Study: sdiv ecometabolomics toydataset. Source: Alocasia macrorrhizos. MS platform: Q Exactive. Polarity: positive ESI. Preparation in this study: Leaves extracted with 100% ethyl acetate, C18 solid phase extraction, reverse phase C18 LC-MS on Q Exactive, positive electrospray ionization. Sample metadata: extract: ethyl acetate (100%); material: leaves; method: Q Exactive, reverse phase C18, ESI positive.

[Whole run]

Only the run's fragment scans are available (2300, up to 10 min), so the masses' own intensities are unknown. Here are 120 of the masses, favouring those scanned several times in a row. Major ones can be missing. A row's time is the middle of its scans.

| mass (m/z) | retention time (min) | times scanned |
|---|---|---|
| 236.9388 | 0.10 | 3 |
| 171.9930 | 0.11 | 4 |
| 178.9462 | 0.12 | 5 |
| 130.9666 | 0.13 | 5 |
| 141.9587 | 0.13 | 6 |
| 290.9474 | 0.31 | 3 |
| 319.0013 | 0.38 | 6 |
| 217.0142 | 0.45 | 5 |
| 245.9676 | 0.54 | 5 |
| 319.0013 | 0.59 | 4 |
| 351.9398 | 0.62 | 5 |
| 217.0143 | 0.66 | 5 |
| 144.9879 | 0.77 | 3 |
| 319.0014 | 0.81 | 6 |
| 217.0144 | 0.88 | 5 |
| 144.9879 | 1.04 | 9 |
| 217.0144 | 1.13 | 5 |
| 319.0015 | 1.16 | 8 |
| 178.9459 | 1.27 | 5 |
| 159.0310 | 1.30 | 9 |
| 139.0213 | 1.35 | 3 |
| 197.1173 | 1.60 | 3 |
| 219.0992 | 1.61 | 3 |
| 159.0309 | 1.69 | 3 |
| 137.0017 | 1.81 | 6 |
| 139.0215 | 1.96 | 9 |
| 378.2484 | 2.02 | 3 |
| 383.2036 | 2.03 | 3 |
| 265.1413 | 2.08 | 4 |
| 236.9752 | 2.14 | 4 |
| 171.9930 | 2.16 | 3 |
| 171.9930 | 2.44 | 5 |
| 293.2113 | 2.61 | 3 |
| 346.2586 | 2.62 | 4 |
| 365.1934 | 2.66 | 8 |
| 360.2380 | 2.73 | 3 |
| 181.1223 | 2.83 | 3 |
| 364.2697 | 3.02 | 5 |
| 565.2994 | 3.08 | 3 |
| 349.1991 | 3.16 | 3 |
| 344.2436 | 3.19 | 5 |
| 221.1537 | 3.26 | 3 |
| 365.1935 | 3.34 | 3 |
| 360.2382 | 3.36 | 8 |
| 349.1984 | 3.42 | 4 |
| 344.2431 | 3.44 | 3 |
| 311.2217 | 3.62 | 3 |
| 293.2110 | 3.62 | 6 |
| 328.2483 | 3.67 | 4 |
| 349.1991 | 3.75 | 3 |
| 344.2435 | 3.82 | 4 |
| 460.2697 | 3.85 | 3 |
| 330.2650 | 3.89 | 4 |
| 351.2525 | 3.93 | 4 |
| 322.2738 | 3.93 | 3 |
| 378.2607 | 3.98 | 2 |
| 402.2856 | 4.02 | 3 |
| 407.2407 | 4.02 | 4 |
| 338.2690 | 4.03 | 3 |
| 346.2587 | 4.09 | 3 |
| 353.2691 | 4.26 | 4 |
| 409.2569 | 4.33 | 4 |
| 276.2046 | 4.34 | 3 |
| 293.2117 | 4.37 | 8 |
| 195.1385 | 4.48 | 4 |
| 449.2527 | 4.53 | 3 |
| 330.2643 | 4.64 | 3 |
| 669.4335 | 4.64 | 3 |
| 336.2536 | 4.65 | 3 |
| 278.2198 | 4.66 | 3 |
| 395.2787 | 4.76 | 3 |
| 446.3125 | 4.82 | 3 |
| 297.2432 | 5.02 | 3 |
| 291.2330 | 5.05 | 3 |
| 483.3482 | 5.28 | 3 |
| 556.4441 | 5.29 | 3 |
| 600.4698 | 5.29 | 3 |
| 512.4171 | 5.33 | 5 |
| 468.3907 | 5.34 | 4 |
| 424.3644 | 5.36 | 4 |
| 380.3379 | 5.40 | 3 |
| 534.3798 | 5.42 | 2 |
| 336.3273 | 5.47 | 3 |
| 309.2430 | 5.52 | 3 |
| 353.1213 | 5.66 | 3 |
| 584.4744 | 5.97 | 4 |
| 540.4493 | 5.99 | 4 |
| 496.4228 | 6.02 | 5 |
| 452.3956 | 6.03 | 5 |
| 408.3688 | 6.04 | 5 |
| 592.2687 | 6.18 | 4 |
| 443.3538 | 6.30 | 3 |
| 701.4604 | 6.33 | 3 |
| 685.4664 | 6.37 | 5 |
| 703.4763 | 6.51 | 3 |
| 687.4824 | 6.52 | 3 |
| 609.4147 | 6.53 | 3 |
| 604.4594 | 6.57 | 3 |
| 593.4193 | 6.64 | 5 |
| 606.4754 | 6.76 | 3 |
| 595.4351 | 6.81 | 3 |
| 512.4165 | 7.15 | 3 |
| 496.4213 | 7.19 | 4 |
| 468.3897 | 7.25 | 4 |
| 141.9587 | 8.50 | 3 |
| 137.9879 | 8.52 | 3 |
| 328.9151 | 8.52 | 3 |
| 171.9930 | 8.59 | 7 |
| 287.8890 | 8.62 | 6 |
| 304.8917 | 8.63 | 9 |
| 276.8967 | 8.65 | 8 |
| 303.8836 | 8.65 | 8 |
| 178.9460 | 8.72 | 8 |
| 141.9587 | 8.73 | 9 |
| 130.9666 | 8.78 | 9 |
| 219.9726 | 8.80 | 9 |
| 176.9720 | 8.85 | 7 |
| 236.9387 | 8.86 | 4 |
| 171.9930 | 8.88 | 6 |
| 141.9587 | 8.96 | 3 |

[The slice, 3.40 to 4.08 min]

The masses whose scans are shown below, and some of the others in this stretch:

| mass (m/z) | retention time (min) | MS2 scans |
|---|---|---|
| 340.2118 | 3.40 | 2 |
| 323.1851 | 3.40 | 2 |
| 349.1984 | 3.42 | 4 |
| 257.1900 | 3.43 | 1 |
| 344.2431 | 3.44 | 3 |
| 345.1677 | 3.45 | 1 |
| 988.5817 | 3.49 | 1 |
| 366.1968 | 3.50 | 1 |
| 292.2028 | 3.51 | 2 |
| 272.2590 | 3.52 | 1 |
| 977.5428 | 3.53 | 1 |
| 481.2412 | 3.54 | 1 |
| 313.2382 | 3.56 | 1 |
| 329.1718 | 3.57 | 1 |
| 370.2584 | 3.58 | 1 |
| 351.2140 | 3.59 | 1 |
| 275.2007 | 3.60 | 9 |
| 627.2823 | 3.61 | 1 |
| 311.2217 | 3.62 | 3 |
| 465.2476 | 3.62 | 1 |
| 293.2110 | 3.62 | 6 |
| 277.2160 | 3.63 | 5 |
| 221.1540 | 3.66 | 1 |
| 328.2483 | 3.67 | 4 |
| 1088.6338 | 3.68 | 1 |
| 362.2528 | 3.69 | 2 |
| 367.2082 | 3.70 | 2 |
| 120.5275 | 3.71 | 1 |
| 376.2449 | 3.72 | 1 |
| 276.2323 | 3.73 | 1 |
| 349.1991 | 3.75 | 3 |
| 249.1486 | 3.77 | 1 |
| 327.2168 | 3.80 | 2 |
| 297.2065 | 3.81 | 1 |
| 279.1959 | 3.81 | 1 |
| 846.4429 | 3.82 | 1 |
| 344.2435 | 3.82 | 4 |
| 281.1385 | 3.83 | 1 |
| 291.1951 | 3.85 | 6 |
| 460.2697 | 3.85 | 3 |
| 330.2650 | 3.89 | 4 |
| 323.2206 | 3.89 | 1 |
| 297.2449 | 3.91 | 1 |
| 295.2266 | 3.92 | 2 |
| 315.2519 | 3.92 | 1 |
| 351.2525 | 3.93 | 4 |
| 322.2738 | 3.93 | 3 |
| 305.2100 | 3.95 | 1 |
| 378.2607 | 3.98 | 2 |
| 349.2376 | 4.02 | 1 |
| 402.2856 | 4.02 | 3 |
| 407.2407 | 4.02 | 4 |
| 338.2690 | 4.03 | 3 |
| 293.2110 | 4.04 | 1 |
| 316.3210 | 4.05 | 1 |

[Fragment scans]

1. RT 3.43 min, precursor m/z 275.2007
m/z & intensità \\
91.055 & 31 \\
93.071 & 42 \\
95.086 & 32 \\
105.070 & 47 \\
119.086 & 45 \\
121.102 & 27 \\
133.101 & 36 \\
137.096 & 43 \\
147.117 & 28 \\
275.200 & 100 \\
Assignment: Ion formula C18H27O2+; adduct and structure open. Likely class: Fatty Acyls.
Fragment ions: 91.055 C7H7+; 93.071 C7H9+; 95.086 C7H11+; 105.070 C8H9+; 119.086 C9H11+; 121.102 C9H13+; 133.101 C10H13+; 137.096 C9H13O+; 147.117 C11H15+; 275.200 C18H27O2+ precursor

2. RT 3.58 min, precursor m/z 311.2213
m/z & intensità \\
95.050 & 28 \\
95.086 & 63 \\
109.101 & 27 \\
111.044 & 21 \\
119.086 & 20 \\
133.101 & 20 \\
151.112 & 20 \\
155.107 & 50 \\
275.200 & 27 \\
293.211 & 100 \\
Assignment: Ion formula C18H31O4+; adduct and structure open.
Fragment ions: 95.050 C6H7O+; 95.086 C7H11+; 109.101 C8H13+; 111.044 C6H7O2+; 119.086 C9H11+; 133.101 C10H13+; 151.112 C10H15O+; 155.107 C9H15O2+; 275.200 C18H27O2+; 293.211 C18H29O3+

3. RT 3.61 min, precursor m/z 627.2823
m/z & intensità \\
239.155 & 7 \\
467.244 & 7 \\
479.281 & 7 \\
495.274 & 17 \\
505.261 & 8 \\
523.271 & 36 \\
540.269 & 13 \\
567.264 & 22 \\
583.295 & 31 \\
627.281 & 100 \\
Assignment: Likely formula C35H38N4O7 ([M+H]+, ion C35H39N4O7+). Likely class: Tetrapyrroles and derivatives.
Fragment ions: 239.155 C16H19N2+; 567.264 C33H35N4O5+; 583.295 C34H39N4O5+; 627.281 C35H39N4O7+ precursor

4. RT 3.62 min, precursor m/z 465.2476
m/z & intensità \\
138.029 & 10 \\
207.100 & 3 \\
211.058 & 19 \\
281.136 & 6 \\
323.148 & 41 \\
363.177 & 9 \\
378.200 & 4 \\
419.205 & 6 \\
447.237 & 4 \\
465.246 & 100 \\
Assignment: Ion formula probably C25H37O8+. A better scan would help confirm this.

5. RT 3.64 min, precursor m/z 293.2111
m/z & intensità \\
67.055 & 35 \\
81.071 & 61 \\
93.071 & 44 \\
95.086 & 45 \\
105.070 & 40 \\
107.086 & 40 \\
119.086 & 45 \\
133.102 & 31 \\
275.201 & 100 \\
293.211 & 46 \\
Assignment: Ion formula C18H29O3+; adduct and structure open.
Fragment ions: 67.055 C5H7+; 81.071 C6H9+; 93.071 C7H9+; 95.086 C7H11+; 105.070 C8H9+; 107.086 C8H11+; 119.086 C9H11+; 133.102 C10H13+; 275.201 C18H27O2+; 293.211 C18H29O3+ precursor

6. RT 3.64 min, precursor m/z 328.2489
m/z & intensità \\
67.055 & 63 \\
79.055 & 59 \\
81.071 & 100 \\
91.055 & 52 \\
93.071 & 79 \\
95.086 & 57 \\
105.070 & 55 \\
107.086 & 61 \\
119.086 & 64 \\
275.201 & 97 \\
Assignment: Likely formula C18H30O4 ([M+NH4]+, ion C18H34NO4+).
Fragment ions: 67.055 C5H7+; 79.055 C6H7+; 81.071 C6H9+; 91.055 C7H7+; 93.071 C7H9+; 95.086 C7H11+; 105.070 C8H9+; 107.086 C8H11+; 119.086 C9H11+; 275.201 C18H27O2+

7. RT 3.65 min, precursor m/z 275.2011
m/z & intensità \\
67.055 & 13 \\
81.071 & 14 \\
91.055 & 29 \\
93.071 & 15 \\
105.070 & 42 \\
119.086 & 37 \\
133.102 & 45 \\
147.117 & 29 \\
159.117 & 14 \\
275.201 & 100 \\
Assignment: Ion formula C18H27O2+; adduct and structure open. Likely class: Fatty Acyls.
Fragment ions: 67.055 C5H7+; 81.071 C6H9+; 91.055 C7H7+; 93.071 C7H9+; 105.070 C8H9+; 119.086 C9H11+; 133.102 C10H13+; 147.117 C11H15+; 159.117 C12H15+; 275.201 C18H27O2+ precursor

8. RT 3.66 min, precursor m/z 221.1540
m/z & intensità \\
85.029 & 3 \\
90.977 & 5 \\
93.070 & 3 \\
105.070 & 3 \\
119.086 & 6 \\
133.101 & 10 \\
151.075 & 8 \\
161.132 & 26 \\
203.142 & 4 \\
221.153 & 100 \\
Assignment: Ion formula C14H21O2+; adduct and structure open.
Fragment ions: 85.029 C4H5O2+; 93.070 C7H9+; 105.070 C8H9+; 119.086 C9H11+; 133.101 C10H13+; 151.075 C9H11O2+; 161.132 C12H17+; 203.142 C14H19O+; 221.153 C14H21O2+ precursor

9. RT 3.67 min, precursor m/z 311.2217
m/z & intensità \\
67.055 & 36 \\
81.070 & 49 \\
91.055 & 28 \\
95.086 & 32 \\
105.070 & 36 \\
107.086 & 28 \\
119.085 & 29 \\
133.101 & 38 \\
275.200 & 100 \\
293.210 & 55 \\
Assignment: Appears at about the same time as scan 6, and the two masses fit one molecule, C18H30O4, as [M+NH4]+ there and [M+H]+ here. The ion is then C18H31O4+.
Fragment ions: 67.055 C5H7+; 81.070 C6H9+; 91.055 C7H7+; 95.086 C7H11+; 105.070 C8H9+; 107.086 C8H11+; 119.085 C9H11+; 133.101 C10H13+; 275.200 C18H27O2+; 293.210 C18H29O3+

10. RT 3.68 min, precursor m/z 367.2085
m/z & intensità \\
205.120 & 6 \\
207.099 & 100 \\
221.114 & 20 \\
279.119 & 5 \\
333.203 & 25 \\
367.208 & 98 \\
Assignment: Ion formula probably C18H32NaO6+.
Ranked candidates for C18H32O6 [M+Na]+: 0.14 CCCCCC(OO)C1CC(C=CCCCCCCC(=O)O)OO1 (in silico); 0.86 not listed
Fragment ions: 205.120 C11H18NaO2+; 207.099 C10H16NaO3+; 221.114 C11H18NaO3+; 367.208 C18H32NaO6+ precursor

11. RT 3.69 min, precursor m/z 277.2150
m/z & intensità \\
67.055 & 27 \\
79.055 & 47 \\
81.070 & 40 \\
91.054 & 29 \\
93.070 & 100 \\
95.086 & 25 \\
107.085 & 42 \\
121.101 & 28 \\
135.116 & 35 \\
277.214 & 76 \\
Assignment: Tentative formulas, best first: C18H29O2+ 0.72. Assuming C18H29O2+: assigned ions: 121.101 C9H13+, 107.085 C8H11+, 95.086 C7H11+, 93.070 C7H9+, 91.054 C7H7+, 81.070 C6H9+, 79.055 C6H7+, 67.055 C5H7+.

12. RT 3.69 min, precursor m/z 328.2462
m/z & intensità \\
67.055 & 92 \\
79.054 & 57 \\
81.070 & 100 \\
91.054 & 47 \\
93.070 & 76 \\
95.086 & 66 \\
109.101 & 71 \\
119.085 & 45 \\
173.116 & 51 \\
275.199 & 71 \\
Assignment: Likely formula C18H30O4 ([M+NH4]+, ion C18H34NO4+).
Fragment ions: 67.055 C5H7+; 79.054 C6H7+; 81.070 C6H9+; 91.054 C7H7+; 93.070 C7H9+; 95.086 C7H11+; 109.101 C8H13+; 119.085 C9H11+

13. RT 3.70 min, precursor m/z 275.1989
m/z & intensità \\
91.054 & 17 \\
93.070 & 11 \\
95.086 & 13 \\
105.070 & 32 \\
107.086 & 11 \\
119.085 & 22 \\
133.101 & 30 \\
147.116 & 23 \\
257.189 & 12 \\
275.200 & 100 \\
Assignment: Ion formula C18H27O2+; adduct and structure open. Likely class: Fatty Acyls.
Fragment ions: 91.054 C7H7+; 93.070 C7H9+; 95.086 C7H11+; 105.070 C8H9+; 107.086 C8H11+; 119.085 C9H11+; 133.101 C10H13+; 147.116 C11H15+; 275.200 C18H27O2+ precursor

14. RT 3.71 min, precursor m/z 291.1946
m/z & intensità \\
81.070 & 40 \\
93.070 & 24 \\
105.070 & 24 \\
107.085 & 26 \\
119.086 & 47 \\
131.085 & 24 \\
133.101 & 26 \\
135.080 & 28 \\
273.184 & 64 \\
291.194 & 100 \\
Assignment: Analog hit: FA 18:2;O3 | [M+H-2H2O]+ | delta -2.0157 | -H2. That gives C18H27O3+. The scaffold is a hypothesis.
Fragment ions: 81.070 C6H9+; 93.070 C7H9+; 105.070 C8H9+; 107.085 C8H11+; 119.086 C9H11+; 131.085 C10H11+; 133.101 C10H13+; 135.080 C9H11O+; 273.184 C18H25O2+; 291.194 C18H27O3+ precursor

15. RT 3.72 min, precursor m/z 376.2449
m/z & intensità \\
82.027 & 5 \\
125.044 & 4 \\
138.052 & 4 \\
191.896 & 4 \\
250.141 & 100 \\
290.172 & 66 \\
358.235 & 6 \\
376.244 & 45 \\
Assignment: Ion formula probably C20H35NNaO4+. This ion alone may not settle the call.
Fragment ions: 82.027 C2H5NNaO+; 138.052 C5H9NNaO2+; 250.141 C12H21NNaO3+; 290.172 C15H25NNaO3+; 358.235 C20H33NNaO3+; 376.244 C20H35NNaO4+ precursor

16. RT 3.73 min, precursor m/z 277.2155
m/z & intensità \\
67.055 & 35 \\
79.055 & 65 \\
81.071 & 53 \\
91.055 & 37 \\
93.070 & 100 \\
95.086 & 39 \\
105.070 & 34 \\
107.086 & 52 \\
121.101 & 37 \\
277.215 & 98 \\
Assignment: Ion formula C18H29O2+; adduct and structure open.
Fragment ions: 67.055 C5H7+; 79.055 C6H7+; 81.071 C6H9+; 91.055 C7H7+; 93.070 C7H9+; 95.086 C7H11+; 105.070 C8H9+; 107.086 C8H11+; 121.101 C9H13+; 277.215 C18H29O2+ precursor

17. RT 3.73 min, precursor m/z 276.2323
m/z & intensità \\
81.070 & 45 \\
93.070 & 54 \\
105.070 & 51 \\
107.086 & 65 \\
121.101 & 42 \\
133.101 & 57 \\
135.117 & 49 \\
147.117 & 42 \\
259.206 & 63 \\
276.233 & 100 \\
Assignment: Ion formula C18H30NO+; adduct and structure open.
Fragment ions: 81.070 C6H9+; 93.070 C7H9+; 105.070 C8H9+; 107.086 C8H11+; 121.101 C9H13+; 133.101 C10H13+; 135.117 C10H15+; 147.117 C11H15+; 259.206 C18H27O+; 276.233 C18H30NO+ precursor

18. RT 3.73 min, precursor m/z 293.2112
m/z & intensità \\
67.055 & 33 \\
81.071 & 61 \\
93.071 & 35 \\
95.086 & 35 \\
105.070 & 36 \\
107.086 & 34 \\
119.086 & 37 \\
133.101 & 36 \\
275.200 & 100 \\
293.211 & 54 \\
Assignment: Elutes with scan 6, and the two masses fit one molecule, C18H30O4, as [M+NH4]+ there and [M+H-H2O]+ here. The ion is then C18H29O3+.
Fragment ions: 67.055 C5H7+; 81.071 C6H9+; 93.071 C7H9+; 95.086 C7H11+; 105.070 C8H9+; 107.086 C8H11+; 119.086 C9H11+; 133.101 C10H13+; 275.200 C18H27O2+; 293.211 C18H29O3+ precursor

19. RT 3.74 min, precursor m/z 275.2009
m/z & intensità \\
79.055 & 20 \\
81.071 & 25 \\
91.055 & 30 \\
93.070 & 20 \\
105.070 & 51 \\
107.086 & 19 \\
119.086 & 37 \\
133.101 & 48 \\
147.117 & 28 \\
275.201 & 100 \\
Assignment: Ion formula C18H27O2+; adduct and structure open. Likely class: Fatty Acyls.
Fragment ions: 79.055 C6H7+; 81.071 C6H9+; 91.055 C7H7+; 93.070 C7H9+; 105.070 C8H9+; 107.086 C8H11+; 119.086 C9H11+; 133.101 C10H13+; 147.117 C11H15+; 275.201 C18H27O2+ precursor

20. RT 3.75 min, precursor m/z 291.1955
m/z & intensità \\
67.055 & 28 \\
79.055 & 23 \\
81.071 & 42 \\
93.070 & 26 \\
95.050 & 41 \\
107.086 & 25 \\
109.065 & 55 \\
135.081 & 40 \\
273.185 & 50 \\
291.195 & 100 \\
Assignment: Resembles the [M+H-H2O]+ spectrum of FA 18:3;O2 (m/z 293.2111); the precursor differs by -H2. Ion formula C18H27O3+. Treat the relationship as a lead only.
Fragment ions: 67.055 C5H7+; 79.055 C6H7+; 81.071 C6H9+; 93.070 C7H9+; 95.050 C6H7O+; 107.086 C8H11+; 109.065 C7H9O+; 135.081 C9H11O+; 273.185 C18H25O2+; 291.195 C18H27O3+ precursor

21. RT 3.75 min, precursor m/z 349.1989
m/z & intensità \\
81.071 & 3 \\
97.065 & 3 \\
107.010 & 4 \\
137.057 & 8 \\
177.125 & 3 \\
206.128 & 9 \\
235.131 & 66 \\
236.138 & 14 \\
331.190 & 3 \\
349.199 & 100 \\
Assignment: Likely formula C18H30O5 ([M+Na]+, ion C18H30NaO5+).
Fragment ions: 81.071 C6H9+; 97.065 C6H9O+; 107.010 C4H4NaO2+; 137.057 C6H10NaO2+; 177.125 C10H18NaO+; 235.131 C12H20NaO3+; 331.190 C18H28NaO4+; 349.199 C18H30NaO5+ precursor

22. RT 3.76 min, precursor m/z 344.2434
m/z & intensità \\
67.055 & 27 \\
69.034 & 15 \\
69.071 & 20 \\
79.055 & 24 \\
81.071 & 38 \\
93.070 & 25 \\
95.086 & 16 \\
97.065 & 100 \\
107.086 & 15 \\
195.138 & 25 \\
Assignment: Appears at about the same time as scan 21, and together they fit one molecule, C18H30O5, as [M+Na]+ there and [M+NH4]+ here. That would make the ion C18H34NO5+.
Fragment ions: 67.055 C5H7+; 69.034 C4H5O+; 69.071 C5H9+; 79.055 C6H7+; 81.071 C6H9+; 93.070 C7H9+; 95.086 C7H11+; 97.065 C6H9O+; 107.086 C8H11+; 195.138 C12H19O2+

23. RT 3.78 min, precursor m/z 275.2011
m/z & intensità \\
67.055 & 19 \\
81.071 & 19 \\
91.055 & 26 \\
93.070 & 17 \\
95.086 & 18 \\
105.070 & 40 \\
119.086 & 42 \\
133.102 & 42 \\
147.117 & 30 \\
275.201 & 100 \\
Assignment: Ion formula C18H27O2+; adduct and structure open. Likely class: Fatty Acyls.
Fragment ions: 67.055 C5H7+; 81.071 C6H9+; 91.055 C7H7+; 93.070 C7H9+; 95.086 C7H11+; 105.070 C8H9+; 119.086 C9H11+; 133.102 C10H13+; 147.117 C11H15+; 275.201 C18H27O2+ precursor

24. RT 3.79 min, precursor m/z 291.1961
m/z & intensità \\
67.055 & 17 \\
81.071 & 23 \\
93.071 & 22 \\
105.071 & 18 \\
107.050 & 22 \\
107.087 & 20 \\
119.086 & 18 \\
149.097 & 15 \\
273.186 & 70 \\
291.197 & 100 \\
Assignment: Ion formula C18H27O3+; adduct and structure open.
Fragment ions: 67.055 C5H7+; 81.071 C6H9+; 93.071 C7H9+; 105.071 C8H9+; 107.050 C7H7O+; 107.087 C8H11+; 119.086 C9H11+; 149.097 C10H13O+; 273.186 C18H25O2+; 291.197 C18H27O3+ precursor

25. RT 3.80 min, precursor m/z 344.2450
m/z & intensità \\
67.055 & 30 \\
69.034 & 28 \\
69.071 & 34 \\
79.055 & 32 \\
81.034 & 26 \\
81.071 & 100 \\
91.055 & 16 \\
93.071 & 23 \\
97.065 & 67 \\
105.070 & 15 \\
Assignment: Appears at about the same time as scan 21, and together they fit one molecule, C18H30O5, as [M+Na]+ there and [M+NH4]+ here. The ion is then C18H34NO5+.
Fragment ions: 67.055 C5H7+; 69.034 C4H5O+; 69.071 C5H9+; 79.055 C6H7+; 81.034 C5H5O+; 81.071 C6H9+; 91.055 C7H7+; 93.071 C7H9+; 97.065 C6H9O+; 105.070 C8H9+

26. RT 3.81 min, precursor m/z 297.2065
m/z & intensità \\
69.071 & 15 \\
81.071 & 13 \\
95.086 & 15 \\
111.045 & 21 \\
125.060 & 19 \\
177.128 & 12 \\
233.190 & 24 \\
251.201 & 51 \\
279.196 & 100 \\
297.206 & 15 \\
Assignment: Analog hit: 2-(6-hydroxy-6-methyloctyl)-2H-furan-5-one | CCC(C)(O)CCCCCC1C=CC(=O)O1 | [M+H-H2O]+ | delta +88.0524 | +C4H8O2. That gives C17H29O4+. The scaffold is a hypothesis.
Fragment ions: 69.071 C5H9+; 81.071 C6H9+; 95.086 C7H11+; 125.060 C7H9O2+; 251.201 C16H27O2+; 279.196 C17H27O3+; 297.206 C17H29O4+ precursor

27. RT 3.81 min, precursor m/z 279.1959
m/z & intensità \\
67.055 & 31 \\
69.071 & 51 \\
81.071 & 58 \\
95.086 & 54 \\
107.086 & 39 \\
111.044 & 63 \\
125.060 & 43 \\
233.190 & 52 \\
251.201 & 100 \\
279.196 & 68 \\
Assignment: Ion formula C17H27O3+; adduct and structure open.
Fragment ions: 67.055 C5H7+; 69.071 C5H9+; 81.071 C6H9+; 95.086 C7H11+; 107.086 C8H11+; 111.044 C6H7O2+; 125.060 C7H9O2+; 233.190 C16H25O+; 251.201 C16H27O2+; 279.196 C17H27O3+ precursor

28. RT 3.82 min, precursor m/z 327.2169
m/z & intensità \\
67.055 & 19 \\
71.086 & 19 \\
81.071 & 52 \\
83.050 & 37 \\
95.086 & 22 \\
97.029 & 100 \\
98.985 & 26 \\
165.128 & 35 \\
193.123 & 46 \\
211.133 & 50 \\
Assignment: Elutes with scan 21, and the two masses fit one molecule, C18H30O5, as [M+Na]+ there and [M+H]+ here. That would make the ion C18H31O5+.
Fragment ions: 67.055 C5H7+; 71.086 C5H11+; 81.071 C6H9+; 83.050 C5H7O+; 95.086 C7H11+; 97.029 C5H5O2+; 165.128 C11H17O+; 193.123 C12H17O2+; 211.133 C12H19O3+

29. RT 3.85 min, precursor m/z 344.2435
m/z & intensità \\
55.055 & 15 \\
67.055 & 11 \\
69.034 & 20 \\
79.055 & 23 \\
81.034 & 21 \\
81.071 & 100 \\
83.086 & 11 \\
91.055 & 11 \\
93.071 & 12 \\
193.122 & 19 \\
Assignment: Comes out with scan 21, and the two masses fit one molecule, C18H30O5, as [M+Na]+ there and [M+NH4]+ here. That would make the ion C18H34NO5+.
Fragment ions: 55.055 C4H7+; 67.055 C5H7+; 69.034 C4H5O+; 79.055 C6H7+; 81.034 C5H5O+; 81.071 C6H9+; 83.086 C6H11+; 91.055 C7H7+; 93.071 C7H9+

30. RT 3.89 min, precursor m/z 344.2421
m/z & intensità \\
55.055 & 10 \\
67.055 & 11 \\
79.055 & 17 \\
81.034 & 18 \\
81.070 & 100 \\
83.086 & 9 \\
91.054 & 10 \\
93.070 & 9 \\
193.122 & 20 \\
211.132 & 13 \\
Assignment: Elutes with scan 21, and the two masses fit one molecule, C18H30O5, as [M+Na]+ there and [M+NH4]+ here. The ion is then C18H34NO5+.
Fragment ions: 55.055 C4H7+; 67.055 C5H7+; 79.055 C6H7+; 81.034 C5H5O+; 81.070 C6H9+; 83.086 C6H11+; 91.054 C7H7+; 93.070 C7H9+

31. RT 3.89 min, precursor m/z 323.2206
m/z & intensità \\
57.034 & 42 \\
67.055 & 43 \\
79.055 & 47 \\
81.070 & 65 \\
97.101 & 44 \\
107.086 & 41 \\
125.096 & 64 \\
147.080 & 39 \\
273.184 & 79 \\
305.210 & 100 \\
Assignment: Ion formula C19H31O4+; adduct and structure open.
Fragment ions: 57.034 C3H5O+; 67.055 C5H7+; 79.055 C6H7+; 81.070 C6H9+; 97.101 C7H13+; 107.086 C8H11+; 125.096 C8H13O+; 147.080 C10H11O+; 305.210 C19H29O3+

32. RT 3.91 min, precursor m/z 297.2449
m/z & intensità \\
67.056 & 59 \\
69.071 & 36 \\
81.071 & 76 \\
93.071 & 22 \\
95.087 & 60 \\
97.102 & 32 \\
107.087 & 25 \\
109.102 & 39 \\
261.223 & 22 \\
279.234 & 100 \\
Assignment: Ion formula C18H33O3+; adduct and structure open. A better scan would help confirm this.
Fragment ions: 67.056 C5H7+; 69.071 C5H9+; 81.071 C6H9+; 93.071 C7H9+; 95.087 C7H11+; 97.102 C7H13+; 107.087 C8H11+; 109.102 C8H13+; 261.223 C18H29O+; 279.234 C18H31O2+

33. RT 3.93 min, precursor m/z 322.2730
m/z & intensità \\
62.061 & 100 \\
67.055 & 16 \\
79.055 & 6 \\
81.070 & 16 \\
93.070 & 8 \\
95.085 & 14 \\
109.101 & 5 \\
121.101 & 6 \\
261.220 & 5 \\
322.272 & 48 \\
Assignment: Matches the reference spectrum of NAE 18:3: C20H35NO2, ion [M+H]+. Belongs to N-acylethanolamine.
Fragment ions: 62.061 C2H8NO+; 67.055 C5H7+; 79.055 C6H7+; 81.070 C6H9+; 93.070 C7H9+; 95.085 C7H11+; 109.101 C8H13+; 121.101 C9H13+; 322.272 C20H36NO2+ precursor

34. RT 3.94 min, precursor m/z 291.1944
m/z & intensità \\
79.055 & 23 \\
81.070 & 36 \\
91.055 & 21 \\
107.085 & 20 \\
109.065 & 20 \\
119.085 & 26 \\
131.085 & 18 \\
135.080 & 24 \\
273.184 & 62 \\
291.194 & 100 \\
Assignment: Losses from the precursor: H2O to 273.184. Fragments with one fitting formula: 91.055 C7H7+, 81.070 C6H9+, 79.055 C6H7+. Often a marker: 91.055 (benzyl or tropylium); isomers are possible. Tentative formulas, best first: C16H28NaO3+ 0.10.

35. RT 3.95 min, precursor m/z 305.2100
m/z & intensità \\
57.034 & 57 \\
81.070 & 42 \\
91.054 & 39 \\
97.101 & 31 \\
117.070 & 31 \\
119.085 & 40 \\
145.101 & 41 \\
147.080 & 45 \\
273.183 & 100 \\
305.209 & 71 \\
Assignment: Losses from the precursor: CH4O to 273.183. Fragments with one fitting formula: 97.101 C7H13+, 91.054 C7H7+, 81.070 C6H9+, 57.034 C3H5O+. Often a marker: 91.054 (benzyl or tropylium); isomers are possible.

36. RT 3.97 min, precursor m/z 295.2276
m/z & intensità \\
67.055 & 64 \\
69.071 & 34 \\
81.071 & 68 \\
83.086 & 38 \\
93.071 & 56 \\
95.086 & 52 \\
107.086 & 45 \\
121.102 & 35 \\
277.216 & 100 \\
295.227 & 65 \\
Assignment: Ion formula C18H31O3+; adduct and structure open.
Fragment ions: 67.055 C5H7+; 69.071 C5H9+; 81.071 C6H9+; 83.086 C6H11+; 93.071 C7H9+; 95.086 C7H11+; 107.086 C8H11+; 121.102 C9H13+; 277.216 C18H29O2+; 295.227 C18H31O3+ precursor

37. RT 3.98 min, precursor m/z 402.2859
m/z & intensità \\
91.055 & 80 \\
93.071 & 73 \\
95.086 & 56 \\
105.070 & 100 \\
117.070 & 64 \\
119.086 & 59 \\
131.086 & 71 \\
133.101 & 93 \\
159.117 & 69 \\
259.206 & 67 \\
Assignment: Likely formula C21H36O6 ([M+NH4]+, ion C21H40NO6+).
Fragment ions: 91.055 C7H7+; 93.071 C7H9+; 95.086 C7H11+; 105.070 C8H9+; 117.070 C9H9+; 119.086 C9H11+; 131.086 C10H11+; 133.101 C10H13+; 159.117 C12H15+; 259.206 C18H27O+

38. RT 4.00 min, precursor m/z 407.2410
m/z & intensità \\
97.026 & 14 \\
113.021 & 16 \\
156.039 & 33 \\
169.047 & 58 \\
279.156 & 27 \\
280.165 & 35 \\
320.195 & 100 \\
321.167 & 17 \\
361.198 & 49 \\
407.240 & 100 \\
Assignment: Comes out with scan 37, and the two masses fit one molecule, C21H36O6, as [M+NH4]+ there and [M+Na]+ here. The ion is then C21H36NaO6+.
Fragment ions: 97.026 C3H6NaO2+; 113.021 C3H6NaO3+; 169.047 C6H10NaO4+; 279.156 C14H24NaO4+; 321.167 C16H26NaO5+; 361.198 C19H30NaO5+; 407.240 C21H36NaO6+ precursor

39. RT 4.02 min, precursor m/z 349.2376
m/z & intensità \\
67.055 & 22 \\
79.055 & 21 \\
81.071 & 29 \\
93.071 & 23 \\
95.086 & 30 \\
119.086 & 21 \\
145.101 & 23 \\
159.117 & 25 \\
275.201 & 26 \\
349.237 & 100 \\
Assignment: Appears at about the same time as scan 37, and the two masses fit one molecule, C21H36O6, as [M+NH4]+ there and [M+H-2H2O]+ here. The ion is then C21H33O4+.
Fragment ions: 67.055 C5H7+; 79.055 C6H7+; 81.071 C6H9+; 93.071 C7H9+; 95.086 C7H11+; 119.086 C9H11+; 145.101 C11H13+; 159.117 C12H15+; 275.201 C18H27O2+; 349.237 C21H33O4+ precursor

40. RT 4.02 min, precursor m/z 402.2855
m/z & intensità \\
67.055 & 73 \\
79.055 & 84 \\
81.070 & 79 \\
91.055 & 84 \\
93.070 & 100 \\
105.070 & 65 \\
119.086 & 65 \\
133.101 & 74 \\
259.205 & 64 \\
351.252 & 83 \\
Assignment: Likely formula C21H36O6 ([M+NH4]+, ion C21H40NO6+).
Fragment ions: 67.055 C5H7+; 79.055 C6H7+; 81.070 C6H9+; 91.055 C7H7+; 93.070 C7H9+; 105.070 C8H9+; 119.086 C9H11+; 133.101 C10H13+; 259.205 C18H27O+

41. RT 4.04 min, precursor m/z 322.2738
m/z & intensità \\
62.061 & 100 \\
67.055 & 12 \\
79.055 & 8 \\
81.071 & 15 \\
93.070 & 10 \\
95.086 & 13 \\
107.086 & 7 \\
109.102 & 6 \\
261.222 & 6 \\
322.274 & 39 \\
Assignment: A weak lead: NAE 18:3, C20H35NO2, [M+H]+.
Fragment ions: 62.061 C2H8NO+; 67.055 C5H7+; 79.055 C6H7+; 81.071 C6H9+; 93.070 C7H9+; 95.086 C7H11+; 107.086 C8H11+; 109.102 C8H13+; 261.222 C18H29O+; 322.274 C20H36NO2+ precursor

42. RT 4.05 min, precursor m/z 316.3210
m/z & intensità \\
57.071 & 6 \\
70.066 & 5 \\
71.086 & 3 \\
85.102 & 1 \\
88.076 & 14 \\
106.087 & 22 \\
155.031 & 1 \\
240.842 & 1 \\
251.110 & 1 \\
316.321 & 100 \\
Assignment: Ion formula C19H42NO2+; adduct and structure open.
Fragment ions: 57.071 C4H9+; 71.086 C5H11+; 85.102 C6H13+; 316.321 C19H42NO2+ precursor

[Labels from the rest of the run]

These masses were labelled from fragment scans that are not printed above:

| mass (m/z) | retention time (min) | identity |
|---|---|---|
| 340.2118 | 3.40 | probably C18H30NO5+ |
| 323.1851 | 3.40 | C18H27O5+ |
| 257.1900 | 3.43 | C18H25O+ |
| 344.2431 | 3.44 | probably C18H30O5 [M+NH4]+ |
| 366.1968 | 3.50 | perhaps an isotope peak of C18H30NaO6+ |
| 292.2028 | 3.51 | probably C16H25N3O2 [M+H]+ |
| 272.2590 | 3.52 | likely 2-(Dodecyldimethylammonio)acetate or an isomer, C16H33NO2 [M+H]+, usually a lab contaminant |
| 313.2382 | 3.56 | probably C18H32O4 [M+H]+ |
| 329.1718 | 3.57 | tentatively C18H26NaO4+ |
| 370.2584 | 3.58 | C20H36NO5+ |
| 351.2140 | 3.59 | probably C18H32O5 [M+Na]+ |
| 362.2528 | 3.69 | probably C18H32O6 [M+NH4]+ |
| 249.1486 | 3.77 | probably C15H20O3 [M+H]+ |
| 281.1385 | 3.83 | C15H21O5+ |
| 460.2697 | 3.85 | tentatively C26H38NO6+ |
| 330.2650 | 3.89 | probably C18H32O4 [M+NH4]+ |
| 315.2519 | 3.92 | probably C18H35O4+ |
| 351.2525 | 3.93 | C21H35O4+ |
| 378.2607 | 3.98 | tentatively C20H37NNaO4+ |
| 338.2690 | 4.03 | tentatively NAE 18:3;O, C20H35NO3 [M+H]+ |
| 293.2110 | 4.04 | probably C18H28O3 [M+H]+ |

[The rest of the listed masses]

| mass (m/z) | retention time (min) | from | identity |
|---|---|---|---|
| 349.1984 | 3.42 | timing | probably [M+Na]+ of the molecule that gives 344.2431 (C18H30O5) |
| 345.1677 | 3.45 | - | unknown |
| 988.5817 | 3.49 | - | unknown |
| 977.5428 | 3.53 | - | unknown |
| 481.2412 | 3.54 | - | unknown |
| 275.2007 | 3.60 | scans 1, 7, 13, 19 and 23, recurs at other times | C18H27O2+ (perhaps background, or a peak's tail) |
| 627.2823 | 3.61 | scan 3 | probably C35H38N4O7 [M+H]+ |
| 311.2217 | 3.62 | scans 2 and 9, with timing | probably [M+H]+ of the molecule that gives 328.2483 (C18H30O4) |
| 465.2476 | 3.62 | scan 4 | tentatively C25H37O8+ |
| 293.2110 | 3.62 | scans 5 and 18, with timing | probably [M+H-H2O]+ of the molecule that gives 328.2483 (C18H30O4) |
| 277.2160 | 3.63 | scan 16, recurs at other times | C18H29O2+ (perhaps background, or a peak's tail) |
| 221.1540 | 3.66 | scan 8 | C14H21O2+ |
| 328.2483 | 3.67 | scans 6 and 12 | probably C18H30O4 [M+NH4]+ |
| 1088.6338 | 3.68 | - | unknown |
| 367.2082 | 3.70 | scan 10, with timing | probably [M+Na]+ of the molecule that gives 362.2528 (C18H32O6) |
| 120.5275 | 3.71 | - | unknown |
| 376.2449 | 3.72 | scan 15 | tentatively C20H35NNaO4+ |
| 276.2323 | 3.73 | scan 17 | C18H30NO+ |
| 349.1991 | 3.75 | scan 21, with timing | probably [M+Na]+ of the molecule that gives 344.2435 (C18H30O5) |
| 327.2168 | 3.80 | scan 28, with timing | probably [M+H]+ of the molecule that gives 344.2435 (C18H30O5) |
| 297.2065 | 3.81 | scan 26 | C17H29O4+ |
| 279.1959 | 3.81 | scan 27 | C17H27O3+ |
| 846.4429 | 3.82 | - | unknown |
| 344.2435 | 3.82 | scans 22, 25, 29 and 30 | probably C18H30O5 [M+NH4]+ |
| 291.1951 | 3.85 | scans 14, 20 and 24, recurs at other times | C18H27O3+ (perhaps background, or a peak's tail) |
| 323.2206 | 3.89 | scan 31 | C19H31O4+ |
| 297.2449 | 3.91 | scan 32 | probably C18H33O3+ |
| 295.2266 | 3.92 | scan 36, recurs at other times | C18H31O3+ (perhaps background, or a peak's tail) |
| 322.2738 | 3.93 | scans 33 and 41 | putatively NAE 18:3, C20H35NO2 [M+H]+ |
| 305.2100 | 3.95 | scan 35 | unknown |
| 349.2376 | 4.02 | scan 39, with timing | probably [M+H-2H2O]+ of the molecule that gives 402.2856 (C21H36O6) |
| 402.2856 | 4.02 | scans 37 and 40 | probably C21H36O6 [M+NH4]+ |
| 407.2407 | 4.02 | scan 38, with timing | probably [M+Na]+ of the molecule that gives 402.2856 (C21H36O6) |
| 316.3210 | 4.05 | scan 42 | C19H42NO2+ |

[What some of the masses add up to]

- At 3.44 min, 2 masses probably come from one molecule, C18H30O5: 344.2431 [M+NH4]+ and 349.1984 [M+Na]+.
- At 3.67 min, 3 masses probably come from one molecule, C18H30O4: 328.2483 [M+NH4]+, 311.2217 [M+H]+ and 293.2110 [M+H-H2O]+.
- At 3.69 min, 2 masses probably come from one molecule, C18H32O6: 362.2528 [M+NH4]+ and 367.2082 [M+Na]+.
- At 3.82 min, 3 masses probably come from one molecule, C18H30O5: 344.2435 [M+NH4]+, 327.2168 [M+H]+ and 349.1991 [M+Na]+.
- At 4.02 min, 3 masses probably come from one molecule, C21H36O6: 402.2856 [M+NH4]+, 407.2407 [M+Na]+ and 349.2376 [M+H-2H2O]+.